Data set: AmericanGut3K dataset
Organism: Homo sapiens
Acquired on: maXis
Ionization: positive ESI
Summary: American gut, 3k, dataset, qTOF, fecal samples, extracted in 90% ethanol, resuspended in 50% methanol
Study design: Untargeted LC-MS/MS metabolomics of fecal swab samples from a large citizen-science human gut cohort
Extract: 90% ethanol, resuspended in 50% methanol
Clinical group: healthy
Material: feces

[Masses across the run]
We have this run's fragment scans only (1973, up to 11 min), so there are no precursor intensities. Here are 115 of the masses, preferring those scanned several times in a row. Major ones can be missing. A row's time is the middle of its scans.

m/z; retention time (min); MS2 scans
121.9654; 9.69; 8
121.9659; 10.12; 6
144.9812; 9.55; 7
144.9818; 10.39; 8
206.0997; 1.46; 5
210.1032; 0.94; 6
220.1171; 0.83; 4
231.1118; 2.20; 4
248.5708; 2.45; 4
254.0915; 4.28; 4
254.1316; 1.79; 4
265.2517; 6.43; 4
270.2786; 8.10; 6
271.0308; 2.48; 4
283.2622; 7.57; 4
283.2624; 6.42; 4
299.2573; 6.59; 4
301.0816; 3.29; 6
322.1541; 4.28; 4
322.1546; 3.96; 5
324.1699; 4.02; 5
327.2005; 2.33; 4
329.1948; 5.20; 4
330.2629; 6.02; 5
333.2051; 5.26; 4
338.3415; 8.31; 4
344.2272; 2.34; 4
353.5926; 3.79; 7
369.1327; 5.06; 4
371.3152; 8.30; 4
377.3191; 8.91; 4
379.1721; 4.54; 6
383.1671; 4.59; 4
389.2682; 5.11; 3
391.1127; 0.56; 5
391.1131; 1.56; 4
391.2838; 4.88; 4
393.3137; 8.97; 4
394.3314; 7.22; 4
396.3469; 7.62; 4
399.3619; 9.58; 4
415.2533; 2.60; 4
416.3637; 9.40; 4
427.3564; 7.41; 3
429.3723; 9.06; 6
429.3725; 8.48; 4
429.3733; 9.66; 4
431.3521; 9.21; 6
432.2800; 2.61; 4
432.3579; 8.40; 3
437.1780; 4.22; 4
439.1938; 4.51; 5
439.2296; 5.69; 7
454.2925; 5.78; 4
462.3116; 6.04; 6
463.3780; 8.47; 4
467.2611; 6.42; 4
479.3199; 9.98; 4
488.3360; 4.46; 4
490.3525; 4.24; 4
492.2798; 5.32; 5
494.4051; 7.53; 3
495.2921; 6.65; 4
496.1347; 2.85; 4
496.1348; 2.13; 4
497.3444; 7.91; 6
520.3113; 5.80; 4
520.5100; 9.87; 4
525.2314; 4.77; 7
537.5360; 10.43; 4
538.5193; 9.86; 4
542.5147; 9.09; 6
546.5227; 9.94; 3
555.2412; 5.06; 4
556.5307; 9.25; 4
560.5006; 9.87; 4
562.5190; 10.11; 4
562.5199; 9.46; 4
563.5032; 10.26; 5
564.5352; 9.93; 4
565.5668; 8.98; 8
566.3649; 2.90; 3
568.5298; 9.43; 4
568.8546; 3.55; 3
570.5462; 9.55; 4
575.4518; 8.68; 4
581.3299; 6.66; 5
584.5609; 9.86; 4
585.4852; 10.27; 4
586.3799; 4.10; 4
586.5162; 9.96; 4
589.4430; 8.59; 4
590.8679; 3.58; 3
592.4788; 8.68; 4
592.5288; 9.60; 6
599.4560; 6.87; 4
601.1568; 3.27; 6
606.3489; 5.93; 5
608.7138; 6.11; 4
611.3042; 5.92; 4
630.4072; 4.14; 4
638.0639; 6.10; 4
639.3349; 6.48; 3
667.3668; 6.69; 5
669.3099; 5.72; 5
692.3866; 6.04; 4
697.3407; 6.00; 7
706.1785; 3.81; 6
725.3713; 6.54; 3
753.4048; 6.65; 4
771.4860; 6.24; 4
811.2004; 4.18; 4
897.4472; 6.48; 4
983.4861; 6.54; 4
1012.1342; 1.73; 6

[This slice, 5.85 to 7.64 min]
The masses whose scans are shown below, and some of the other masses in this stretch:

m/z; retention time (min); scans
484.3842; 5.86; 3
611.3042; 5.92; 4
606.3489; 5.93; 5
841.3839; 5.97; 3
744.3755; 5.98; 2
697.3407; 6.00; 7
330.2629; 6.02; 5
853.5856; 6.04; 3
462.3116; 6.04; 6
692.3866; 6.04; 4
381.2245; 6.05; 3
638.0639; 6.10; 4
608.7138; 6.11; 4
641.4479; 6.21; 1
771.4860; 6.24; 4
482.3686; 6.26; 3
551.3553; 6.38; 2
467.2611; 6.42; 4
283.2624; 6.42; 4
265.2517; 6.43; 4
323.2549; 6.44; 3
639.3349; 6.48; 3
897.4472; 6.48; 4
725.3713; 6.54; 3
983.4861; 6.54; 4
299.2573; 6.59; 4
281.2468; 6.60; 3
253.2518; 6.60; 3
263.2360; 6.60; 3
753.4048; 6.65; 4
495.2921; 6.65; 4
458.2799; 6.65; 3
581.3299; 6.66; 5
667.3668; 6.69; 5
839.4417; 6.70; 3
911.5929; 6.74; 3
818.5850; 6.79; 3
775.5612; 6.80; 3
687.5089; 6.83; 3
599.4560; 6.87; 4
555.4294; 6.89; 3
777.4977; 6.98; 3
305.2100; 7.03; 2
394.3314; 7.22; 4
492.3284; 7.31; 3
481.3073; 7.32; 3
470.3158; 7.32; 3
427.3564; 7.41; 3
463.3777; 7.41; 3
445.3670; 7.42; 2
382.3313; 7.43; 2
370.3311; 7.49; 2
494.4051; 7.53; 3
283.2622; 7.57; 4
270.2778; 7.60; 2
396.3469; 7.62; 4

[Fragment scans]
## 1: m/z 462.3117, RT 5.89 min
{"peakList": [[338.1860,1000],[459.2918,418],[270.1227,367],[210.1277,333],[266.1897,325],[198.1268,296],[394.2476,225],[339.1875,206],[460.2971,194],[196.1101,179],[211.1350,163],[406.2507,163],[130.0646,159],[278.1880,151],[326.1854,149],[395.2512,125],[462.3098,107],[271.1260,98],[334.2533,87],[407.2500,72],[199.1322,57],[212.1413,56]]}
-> Tentatively echinulin, C=CC(C)(C)c1[nH]c2c(CC=C(C)C)cc(CC=C(C)C)cc2c1CC1N=C(O)C(C)N=C1O or a related isomer (C29H39N3O2, [M+H]+).
Peak assignments: 130.0646 C9H8N+; 196.1101 C14H14N+; 198.1268 C14H16N+; 210.1277 C15H16N+; 211.1350 C15H17N+•; 266.1897 C19H24N+; 270.1227 C15H16N3O2+; 278.1880 C20H24N+; 326.1854 C19H24N3O2+; 334.2533 C24H32N+; 338.1860 C20H24N3O2+; 394.2476 C24H32N3O2+; 462.3098 C29H40N3O2+ (precursor)
Chance of each structure for C29H39N3O2 [M+H]+: echinulin, C=CC(C)(C)c1[nH]c2c(CC=C(C)C)cc(CC=C(C)C)cc2c1CC1N=C(O)C(C)N=C1O, p=0.20; none of these, p=0.80

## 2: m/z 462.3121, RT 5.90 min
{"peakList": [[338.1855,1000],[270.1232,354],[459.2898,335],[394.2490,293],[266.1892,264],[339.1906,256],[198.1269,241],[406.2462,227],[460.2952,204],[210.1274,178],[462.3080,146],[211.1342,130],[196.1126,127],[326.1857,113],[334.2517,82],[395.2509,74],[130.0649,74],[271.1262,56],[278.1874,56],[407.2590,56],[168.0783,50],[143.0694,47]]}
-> Tentatively echinulin, C=CC(C)(C)c1[nH]c2c(CC=C(C)C)cc(CC=C(C)C)cc2c1CC1N=C(O)C(C)N=C1O or a related isomer (C29H39N3O2, [M+H]+).
Peak assignments: 130.0649 C9H8N+; 198.1269 C14H16N+; 210.1274 C15H16N+; 211.1342 C15H17N+•; 266.1892 C19H24N+; 270.1232 C15H16N3O2+; 278.1874 C20H24N+; 326.1857 C19H24N3O2+; 334.2517 C24H32N+; 338.1855 C20H24N3O2+; 406.2462 C25H32N3O2+; 462.3080 C29H40N3O2+ (precursor)
Chance of each structure for C29H39N3O2 [M+H]+: echinulin, C=CC(C)(C)c1[nH]c2c(CC=C(C)C)cc(CC=C(C)C)cc2c1CC1N=C(O)C(C)N=C1O, p=0.20; none of these, p=0.80

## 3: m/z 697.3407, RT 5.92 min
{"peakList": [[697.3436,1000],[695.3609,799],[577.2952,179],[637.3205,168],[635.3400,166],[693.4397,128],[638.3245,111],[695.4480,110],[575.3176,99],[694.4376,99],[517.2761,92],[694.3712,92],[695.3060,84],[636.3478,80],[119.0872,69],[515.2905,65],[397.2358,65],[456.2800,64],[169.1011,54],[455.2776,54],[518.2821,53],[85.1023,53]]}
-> Precursor loses C2H4O2 to 637.3205, C6H12O6 to 517.2761. Small ions: 169.1011 C13H13+.

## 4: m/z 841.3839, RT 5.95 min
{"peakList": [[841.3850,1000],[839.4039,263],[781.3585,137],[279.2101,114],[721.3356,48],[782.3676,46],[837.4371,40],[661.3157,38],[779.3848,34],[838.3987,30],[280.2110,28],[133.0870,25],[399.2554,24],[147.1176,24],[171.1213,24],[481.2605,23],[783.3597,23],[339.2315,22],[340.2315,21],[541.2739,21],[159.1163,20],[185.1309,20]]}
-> Tentative composition C41H54N8NaO10+. A better scan would help confirm this.

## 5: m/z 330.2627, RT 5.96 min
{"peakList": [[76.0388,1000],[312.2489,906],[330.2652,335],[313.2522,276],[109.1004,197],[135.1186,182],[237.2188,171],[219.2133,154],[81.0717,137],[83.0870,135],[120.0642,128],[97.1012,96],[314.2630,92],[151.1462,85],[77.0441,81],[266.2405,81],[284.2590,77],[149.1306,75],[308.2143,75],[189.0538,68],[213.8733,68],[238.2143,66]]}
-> Composition C18H36NO4+; not identified further. A better scan would help confirm this.

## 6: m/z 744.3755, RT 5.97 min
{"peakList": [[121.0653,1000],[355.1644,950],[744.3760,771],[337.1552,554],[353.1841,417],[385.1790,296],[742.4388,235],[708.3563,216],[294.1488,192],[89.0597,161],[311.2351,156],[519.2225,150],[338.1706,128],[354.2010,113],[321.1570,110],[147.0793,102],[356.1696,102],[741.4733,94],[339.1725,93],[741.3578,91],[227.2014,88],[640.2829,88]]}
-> Ranked ion formulas (unconfirmed): C34H59NNaO15+, score 0.09. Small ions: 121.0653 C8H9O+, 89.0597 C4H9O2+.

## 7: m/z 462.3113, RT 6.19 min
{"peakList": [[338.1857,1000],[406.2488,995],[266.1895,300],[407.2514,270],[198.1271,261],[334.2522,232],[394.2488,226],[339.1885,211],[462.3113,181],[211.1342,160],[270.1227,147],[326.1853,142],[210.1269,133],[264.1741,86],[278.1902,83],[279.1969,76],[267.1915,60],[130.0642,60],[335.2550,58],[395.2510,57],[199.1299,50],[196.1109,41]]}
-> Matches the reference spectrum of echinulin. Formula C29H39N3O2, ion [M+H]+, structure C=CC(C)(C)c1[nH]c2c(CC=C(C)C)cc(CC=C(C)C)cc2c1CC1NC(=O)C(C)NC1=O. (Organic acids and derivatives / Carboxylic acids and derivatives).
Peak assignments: 130.0642 C9H8N+ indolylmethyl (quinolinium); 196.1109 C14H14N+; 198.1271 C14H16N+; 210.1269 C15H16N+; 211.1342 C15H17N+•; 264.1741 C19H22N+; 266.1895 C19H24N+; 270.1227 C15H16N3O2+; 278.1902 C20H24N+; 326.1853 C19H24N3O2+; 334.2522 C24H32N+; 338.1857 C20H24N3O2+; 406.2488 C25H32N3O2+; 462.3113 C29H40N3O2+ (precursor)

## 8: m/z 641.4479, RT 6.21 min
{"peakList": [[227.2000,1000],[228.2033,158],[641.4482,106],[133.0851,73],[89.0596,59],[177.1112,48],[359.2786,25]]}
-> Likely CCCCCCCCCCCC(=O)OCCOCCOCCOCCOCCOCCOCCOCCOCCOCCO or a close isomer (C32H64O12, [M+H]+). Likely class: Fatty Acyls.
Peak assignments: 89.0596 C4H9O2+; 133.0851 C6H13O3+; 177.1112 C8H17O4+; 227.2000 C14H27O2+; 641.4482 C32H65O12+ (precursor)

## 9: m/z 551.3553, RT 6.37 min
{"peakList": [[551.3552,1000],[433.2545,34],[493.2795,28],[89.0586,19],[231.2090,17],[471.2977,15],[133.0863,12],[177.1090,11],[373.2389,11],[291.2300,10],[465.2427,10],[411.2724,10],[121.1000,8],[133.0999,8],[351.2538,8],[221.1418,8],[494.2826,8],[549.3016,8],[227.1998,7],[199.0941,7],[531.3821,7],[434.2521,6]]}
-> Likely formula C29H52O8 ([M+Na]+, ion C29H52NaO8+). This ion alone may not settle the call.
Peak assignments: 121.1000 C9H13+; 133.0999 C10H13+; 227.1998 C14H27O2+; 231.2090 C17H27+; 433.2545 C23H38NaO6+; 465.2427 C23H38NaO8+; 551.3552 C29H52NaO8+ (precursor)

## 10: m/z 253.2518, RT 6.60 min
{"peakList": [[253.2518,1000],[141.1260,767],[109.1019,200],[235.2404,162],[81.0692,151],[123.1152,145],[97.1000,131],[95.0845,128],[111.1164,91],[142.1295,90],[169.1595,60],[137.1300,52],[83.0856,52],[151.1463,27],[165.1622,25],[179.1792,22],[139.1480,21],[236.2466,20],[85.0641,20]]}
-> Composition C17H33O+; not identified further.
Peak assignments: 81.0692 C6H9+; 83.0856 C6H11+; 95.0845 C7H11+; 97.1000 C7H13+; 111.1164 C8H15+; 123.1152 C9H15+; 141.1260 C9H17O+; 235.2404 C17H31+; 253.2518 C17H33O+ (precursor)

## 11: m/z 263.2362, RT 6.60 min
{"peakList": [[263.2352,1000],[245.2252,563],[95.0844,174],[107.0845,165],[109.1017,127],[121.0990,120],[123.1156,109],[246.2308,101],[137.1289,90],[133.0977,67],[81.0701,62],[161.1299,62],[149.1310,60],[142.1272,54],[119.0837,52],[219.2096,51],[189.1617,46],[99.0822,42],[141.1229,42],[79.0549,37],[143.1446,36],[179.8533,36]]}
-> Composition C18H31O+; not identified further. Likely class: Fatty Acyls.
Peak assignments: 79.0549 C6H7+; 81.0701 C6H9+; 95.0844 C7H11+; 107.0845 C8H11+; 109.1017 C8H13+; 119.0837 C9H11+; 123.1156 C9H15+; 149.1310 C11H17+; 189.1617 C14H21+; 219.2096 C16H27+; 245.2252 C18H29+; 263.2352 C18H31O+ (precursor)

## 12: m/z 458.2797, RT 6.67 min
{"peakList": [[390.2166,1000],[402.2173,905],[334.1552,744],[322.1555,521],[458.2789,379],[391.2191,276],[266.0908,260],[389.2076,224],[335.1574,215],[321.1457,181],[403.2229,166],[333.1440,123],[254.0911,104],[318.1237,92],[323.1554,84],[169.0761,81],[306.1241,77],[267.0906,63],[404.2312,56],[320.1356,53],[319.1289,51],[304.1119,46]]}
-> Likely formula C29H35N3O2 ([M+H]+, ion C29H36N3O2+). Likely class: Indoles and derivatives.
Peak assignments: 169.0761 C11H9N2+; 254.0911 C14H12N3O2+; 266.0908 C15H12N3O2+; 306.1241 C18H16N3O2+; 318.1237 C19H16N3O2+; 320.1356 C19H18N3O2+; 321.1457 C19H19N3O2+•; 322.1555 C19H20N3O2+; 333.1440 C20H19N3O2+•; 334.1552 C20H20N3O2+; 389.2076 C24H27N3O2+•; 390.2166 C24H28N3O2+; 402.2173 C25H28N3O2+; 404.2312 C25H30N3O2+; 458.2789 C29H36N3O2+ (precursor)
Chance of each structure for C29H35N3O2 [M+H]+: C=CC(C)(C)c1[nH]c2c(CC=C(C)C)cc(CC=C(C)C)cc2c1C=c1nc(O)c(=C)[nH]c1=O, p=0.09; C=CC(C)(C)c1[nH]c2ccc(CC=C(C)C)c(CC=C(C)C)c2c1C=c1nc(O)c(=C)[nH]c1=O, p=0.03; none of these, p=0.88

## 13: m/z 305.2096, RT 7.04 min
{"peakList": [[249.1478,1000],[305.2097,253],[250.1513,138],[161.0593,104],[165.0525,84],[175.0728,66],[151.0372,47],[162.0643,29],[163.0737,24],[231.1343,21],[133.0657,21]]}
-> Formula C19H28O3, ion [M+H]+. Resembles Flavoglaucin (CCCCCCCc1c(O)cc(CC=C(C)C)c(O)c1C=O) but not peak for peak; possibly an isomer. Ambiguous: CCCC=CCCc1c(O)cc(CCC(C)C)c(O)c1C=O fits too. Belongs to Lipids and lipid-like molecules > Prenol lipids.
Peak assignments: 151.0372 C8H7O3+; 161.0593 C10H9O2+; 163.0737 C10H11O2+; 165.0525 C9H9O3+; 249.1478 C15H21O3+; 305.2097 C19H29O3+ (precursor)

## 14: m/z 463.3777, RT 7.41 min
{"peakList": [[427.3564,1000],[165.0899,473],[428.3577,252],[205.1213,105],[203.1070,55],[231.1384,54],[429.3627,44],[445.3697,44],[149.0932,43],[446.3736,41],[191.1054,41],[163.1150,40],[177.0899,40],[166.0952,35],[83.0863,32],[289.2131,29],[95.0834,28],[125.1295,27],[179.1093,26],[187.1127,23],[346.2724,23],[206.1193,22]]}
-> Tentatively Cc1c(C)c2c(c(C)c1O)CCC(C)(CCCC(C)CCCC(C)(O)CCCC(C)(C)O)O2 or a related isomer (C29H50O4, [M+H]+). Likely class: Prenol lipids.
Peak assignments: 165.0899 C10H13O2+; 177.0899 C11H13O2+; 191.1054 C12H15O2+; 203.1070 C13H15O2+; 205.1213 C13H17O2+; 427.3564 C29H47O2+
Chance of each structure for C29H50O4 [M+H]+: Cc1c(C)c2c(c(C)c1O)CCC(C)(CCCC(C)CCCC(C)(O)CCCC(C)(C)O)O2, p=0.37; CC1=C(C)C(=O)C(CCC(C)(O)CCCC(C)CCCC(C)CCCC(C)(C)O)=C(C)C1=O, p=0.10; Cc1c(C)c2c(c(C)c1O)CCC(C)(CCCC(C)CC(O)CC(C)CCCC(C)(C)O)O2, p=0.09; Cc1c(C)c2c(c(C)c1O)CC(O)C(C)(CCCC(C)CCCC(C)CCCC(C)CO)O2 (in silico), p=0.04; none of these, p=0.40

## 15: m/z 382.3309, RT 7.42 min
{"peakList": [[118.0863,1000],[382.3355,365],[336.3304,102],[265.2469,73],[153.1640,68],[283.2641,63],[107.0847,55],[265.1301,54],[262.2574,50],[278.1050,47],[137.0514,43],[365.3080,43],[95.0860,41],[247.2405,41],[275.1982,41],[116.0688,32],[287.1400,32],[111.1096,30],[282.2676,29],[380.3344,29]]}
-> A weak lead: FA 18:1 amide of valine, C23H43NO3, [M+H]+. A better scan would help confirm this.
Peak assignments: 95.0860 C7H11+; 107.0847 C8H11+; 118.0863 C5H12NO2+; 153.1640 C11H21+; 247.2405 C18H31+

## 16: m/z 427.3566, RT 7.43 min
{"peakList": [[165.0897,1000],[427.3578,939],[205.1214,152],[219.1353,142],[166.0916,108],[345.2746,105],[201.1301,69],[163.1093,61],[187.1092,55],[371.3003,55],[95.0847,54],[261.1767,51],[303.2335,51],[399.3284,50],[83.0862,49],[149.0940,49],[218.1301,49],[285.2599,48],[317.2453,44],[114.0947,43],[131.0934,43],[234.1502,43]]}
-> Elutes with scan 14, and together they fit one molecule, C29H50O4, as [M+H]+ there and [M+H-2H2O]+ here. That would make the ion C29H47O2+.
Peak assignments: 83.0862 C6H11+; 95.0847 C7H11+; 165.0897 C10H13O2+; 205.1214 C13H17O2+; 219.1353 C14H19O2+; 317.2453 C21H33O2+; 345.2746 C23H37O2+; 427.3578 C29H47O2+ (precursor)
Chance of each structure for C29H46O2 [M+H]+: CC(C)=CCCC(C)=CCCC(C)CCCC1(C)CCc2c(C)c(O)c(C)c(C)c2O1, p=0.31; Cc1c(C)c2c(c(C)c1O)CCC(C)(CCCC(C)CC=CC(C)C=CCC(C)C)O2, p=0.16; C=CC(C(C)CCC=C(C)CCCC(C)C)C1(C)CCc2c(C)c(O)c(C)c(C)c2O1, p=0.09; none of these, p=0.44

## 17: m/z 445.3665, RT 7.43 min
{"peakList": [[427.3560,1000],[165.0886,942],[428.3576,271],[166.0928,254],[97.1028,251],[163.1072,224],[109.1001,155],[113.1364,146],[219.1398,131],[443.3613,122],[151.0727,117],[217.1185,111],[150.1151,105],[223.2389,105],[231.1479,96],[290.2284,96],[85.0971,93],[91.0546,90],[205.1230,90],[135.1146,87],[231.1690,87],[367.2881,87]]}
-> Comes out with scan 14, and together they fit one molecule, C29H50O4, as [M+H]+ there and [M+H-H2O]+ here. So this ion is probably C29H49O3+.

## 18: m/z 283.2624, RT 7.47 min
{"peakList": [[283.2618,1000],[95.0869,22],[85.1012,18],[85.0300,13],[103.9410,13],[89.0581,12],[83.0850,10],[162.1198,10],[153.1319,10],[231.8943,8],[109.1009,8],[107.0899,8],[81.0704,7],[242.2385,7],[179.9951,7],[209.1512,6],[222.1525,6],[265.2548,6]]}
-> Tentative composition C18H35O2+.

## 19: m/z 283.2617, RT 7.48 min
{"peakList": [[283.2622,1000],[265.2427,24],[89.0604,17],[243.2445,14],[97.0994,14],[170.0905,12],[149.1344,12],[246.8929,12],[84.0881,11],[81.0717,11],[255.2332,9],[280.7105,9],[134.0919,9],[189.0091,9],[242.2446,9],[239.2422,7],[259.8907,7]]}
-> Tentative composition C18H35O2+. A better scan would help confirm this.

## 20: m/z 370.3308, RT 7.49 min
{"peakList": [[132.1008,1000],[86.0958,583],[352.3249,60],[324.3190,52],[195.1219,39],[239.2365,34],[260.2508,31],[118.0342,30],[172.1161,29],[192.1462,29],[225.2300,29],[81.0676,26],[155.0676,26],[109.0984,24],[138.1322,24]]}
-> Composition C22H44NO3+; not identified further. A better scan would help confirm this.
Peak assignments: 86.0958 C5H12N+; 132.1008 C6H14NO2+

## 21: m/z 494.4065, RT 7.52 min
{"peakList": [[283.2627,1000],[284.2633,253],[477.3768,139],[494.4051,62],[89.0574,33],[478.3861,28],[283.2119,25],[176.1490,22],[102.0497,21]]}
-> Composition C26H56NO7+; not identified further. Some main peaks are unassigned, so the spectrum may be mixed.

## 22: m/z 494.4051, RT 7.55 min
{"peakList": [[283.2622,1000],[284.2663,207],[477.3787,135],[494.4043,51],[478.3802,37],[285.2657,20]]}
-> Composition C26H56NO7+; not identified further. Some main peaks are unassigned, so the spectrum may be mixed.

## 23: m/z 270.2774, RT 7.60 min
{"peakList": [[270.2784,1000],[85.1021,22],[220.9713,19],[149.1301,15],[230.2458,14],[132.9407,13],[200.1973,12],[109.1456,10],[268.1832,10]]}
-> Tentative composition C17H36NO+.

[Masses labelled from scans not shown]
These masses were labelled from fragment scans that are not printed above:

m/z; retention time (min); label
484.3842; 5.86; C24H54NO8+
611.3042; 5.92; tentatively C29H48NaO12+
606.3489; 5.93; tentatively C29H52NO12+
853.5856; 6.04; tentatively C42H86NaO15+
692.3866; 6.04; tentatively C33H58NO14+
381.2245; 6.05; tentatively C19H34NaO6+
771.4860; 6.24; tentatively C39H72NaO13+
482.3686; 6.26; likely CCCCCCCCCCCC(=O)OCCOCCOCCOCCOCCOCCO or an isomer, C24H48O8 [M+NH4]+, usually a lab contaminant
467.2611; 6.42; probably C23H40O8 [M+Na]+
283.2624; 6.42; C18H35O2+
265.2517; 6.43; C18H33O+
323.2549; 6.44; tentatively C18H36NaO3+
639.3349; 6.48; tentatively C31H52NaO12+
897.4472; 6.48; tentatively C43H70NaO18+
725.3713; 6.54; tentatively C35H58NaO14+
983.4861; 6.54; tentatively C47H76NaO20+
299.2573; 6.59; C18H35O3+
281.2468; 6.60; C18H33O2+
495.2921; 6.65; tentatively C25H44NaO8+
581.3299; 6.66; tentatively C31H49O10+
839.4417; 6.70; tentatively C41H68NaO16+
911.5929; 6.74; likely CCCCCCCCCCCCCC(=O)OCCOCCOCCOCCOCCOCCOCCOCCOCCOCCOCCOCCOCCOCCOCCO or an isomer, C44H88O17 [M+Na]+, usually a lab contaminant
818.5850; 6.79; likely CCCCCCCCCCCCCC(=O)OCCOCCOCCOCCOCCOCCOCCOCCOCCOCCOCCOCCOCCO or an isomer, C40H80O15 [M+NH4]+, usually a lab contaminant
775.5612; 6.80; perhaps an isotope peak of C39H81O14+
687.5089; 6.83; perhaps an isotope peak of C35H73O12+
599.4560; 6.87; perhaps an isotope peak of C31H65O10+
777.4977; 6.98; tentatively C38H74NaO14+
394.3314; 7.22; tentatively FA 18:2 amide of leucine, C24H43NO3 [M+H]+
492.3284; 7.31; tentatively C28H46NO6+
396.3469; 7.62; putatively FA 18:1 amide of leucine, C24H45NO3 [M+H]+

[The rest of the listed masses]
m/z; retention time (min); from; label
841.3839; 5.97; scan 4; tentatively C41H54N8NaO10+
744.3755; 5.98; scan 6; not assigned
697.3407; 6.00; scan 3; not assigned
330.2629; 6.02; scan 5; probably C18H36NO4+
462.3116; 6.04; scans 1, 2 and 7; putatively echinulin, C29H39N3O2 [M+H]+
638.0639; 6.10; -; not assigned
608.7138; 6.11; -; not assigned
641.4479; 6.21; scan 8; likely CCCCCCCCCCCC(=O)OCCOCCOCCOCCOCCOCCOCCOCCOCCOCCO or an isomer, C32H64O12 [M+H]+, usually a lab contaminant
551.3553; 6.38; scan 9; probably C29H52O8 [M+Na]+
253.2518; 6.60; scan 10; C17H33O+
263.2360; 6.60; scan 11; C18H31O+
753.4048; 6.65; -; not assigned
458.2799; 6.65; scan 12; probably C29H35N3O2 [M+H]+
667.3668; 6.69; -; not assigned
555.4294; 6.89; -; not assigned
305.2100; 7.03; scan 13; tentatively Flavoglaucin or an isomer, C19H28O3 [M+H]+
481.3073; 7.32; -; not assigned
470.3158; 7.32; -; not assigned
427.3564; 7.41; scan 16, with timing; probably [M+H-2H2O]+ of the molecule that gives 463.3777 (C29H50O4)
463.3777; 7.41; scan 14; tentatively Cc1c(C)c2c(c(C)c1O)CCC(C)(CCCC(C)CCCC(C)(O)CCCC(C)(C)O)O2 or an isomer, C29H50O4 [M+H]+
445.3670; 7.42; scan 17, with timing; probably [M+H-H2O]+ of the molecule that gives 463.3777 (C29H50O4)
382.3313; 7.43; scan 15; tentatively FA 18:1 amide of valine, C23H43NO3 [M+H]+
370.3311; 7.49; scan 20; probably C22H44NO3+
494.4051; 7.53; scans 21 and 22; probably C26H56NO7+ (the spectrum may be mixed)
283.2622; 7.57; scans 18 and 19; tentatively C18H35O2+
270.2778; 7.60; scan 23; tentatively C17H36NO+

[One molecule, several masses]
- At 7.41 min, 3 masses probably come from one molecule, tentatively Cc1c(C)c2c(c(C)c1O)CCC(C)(CCCC(C)CCCC(C)(O)CCCC(C)(C)O)O2 or an isomer (C29H50O4): 463.3777 [M+H]+, 445.3670 [M+H-H2O]+ and 427.3564 [M+H-2H2O]+.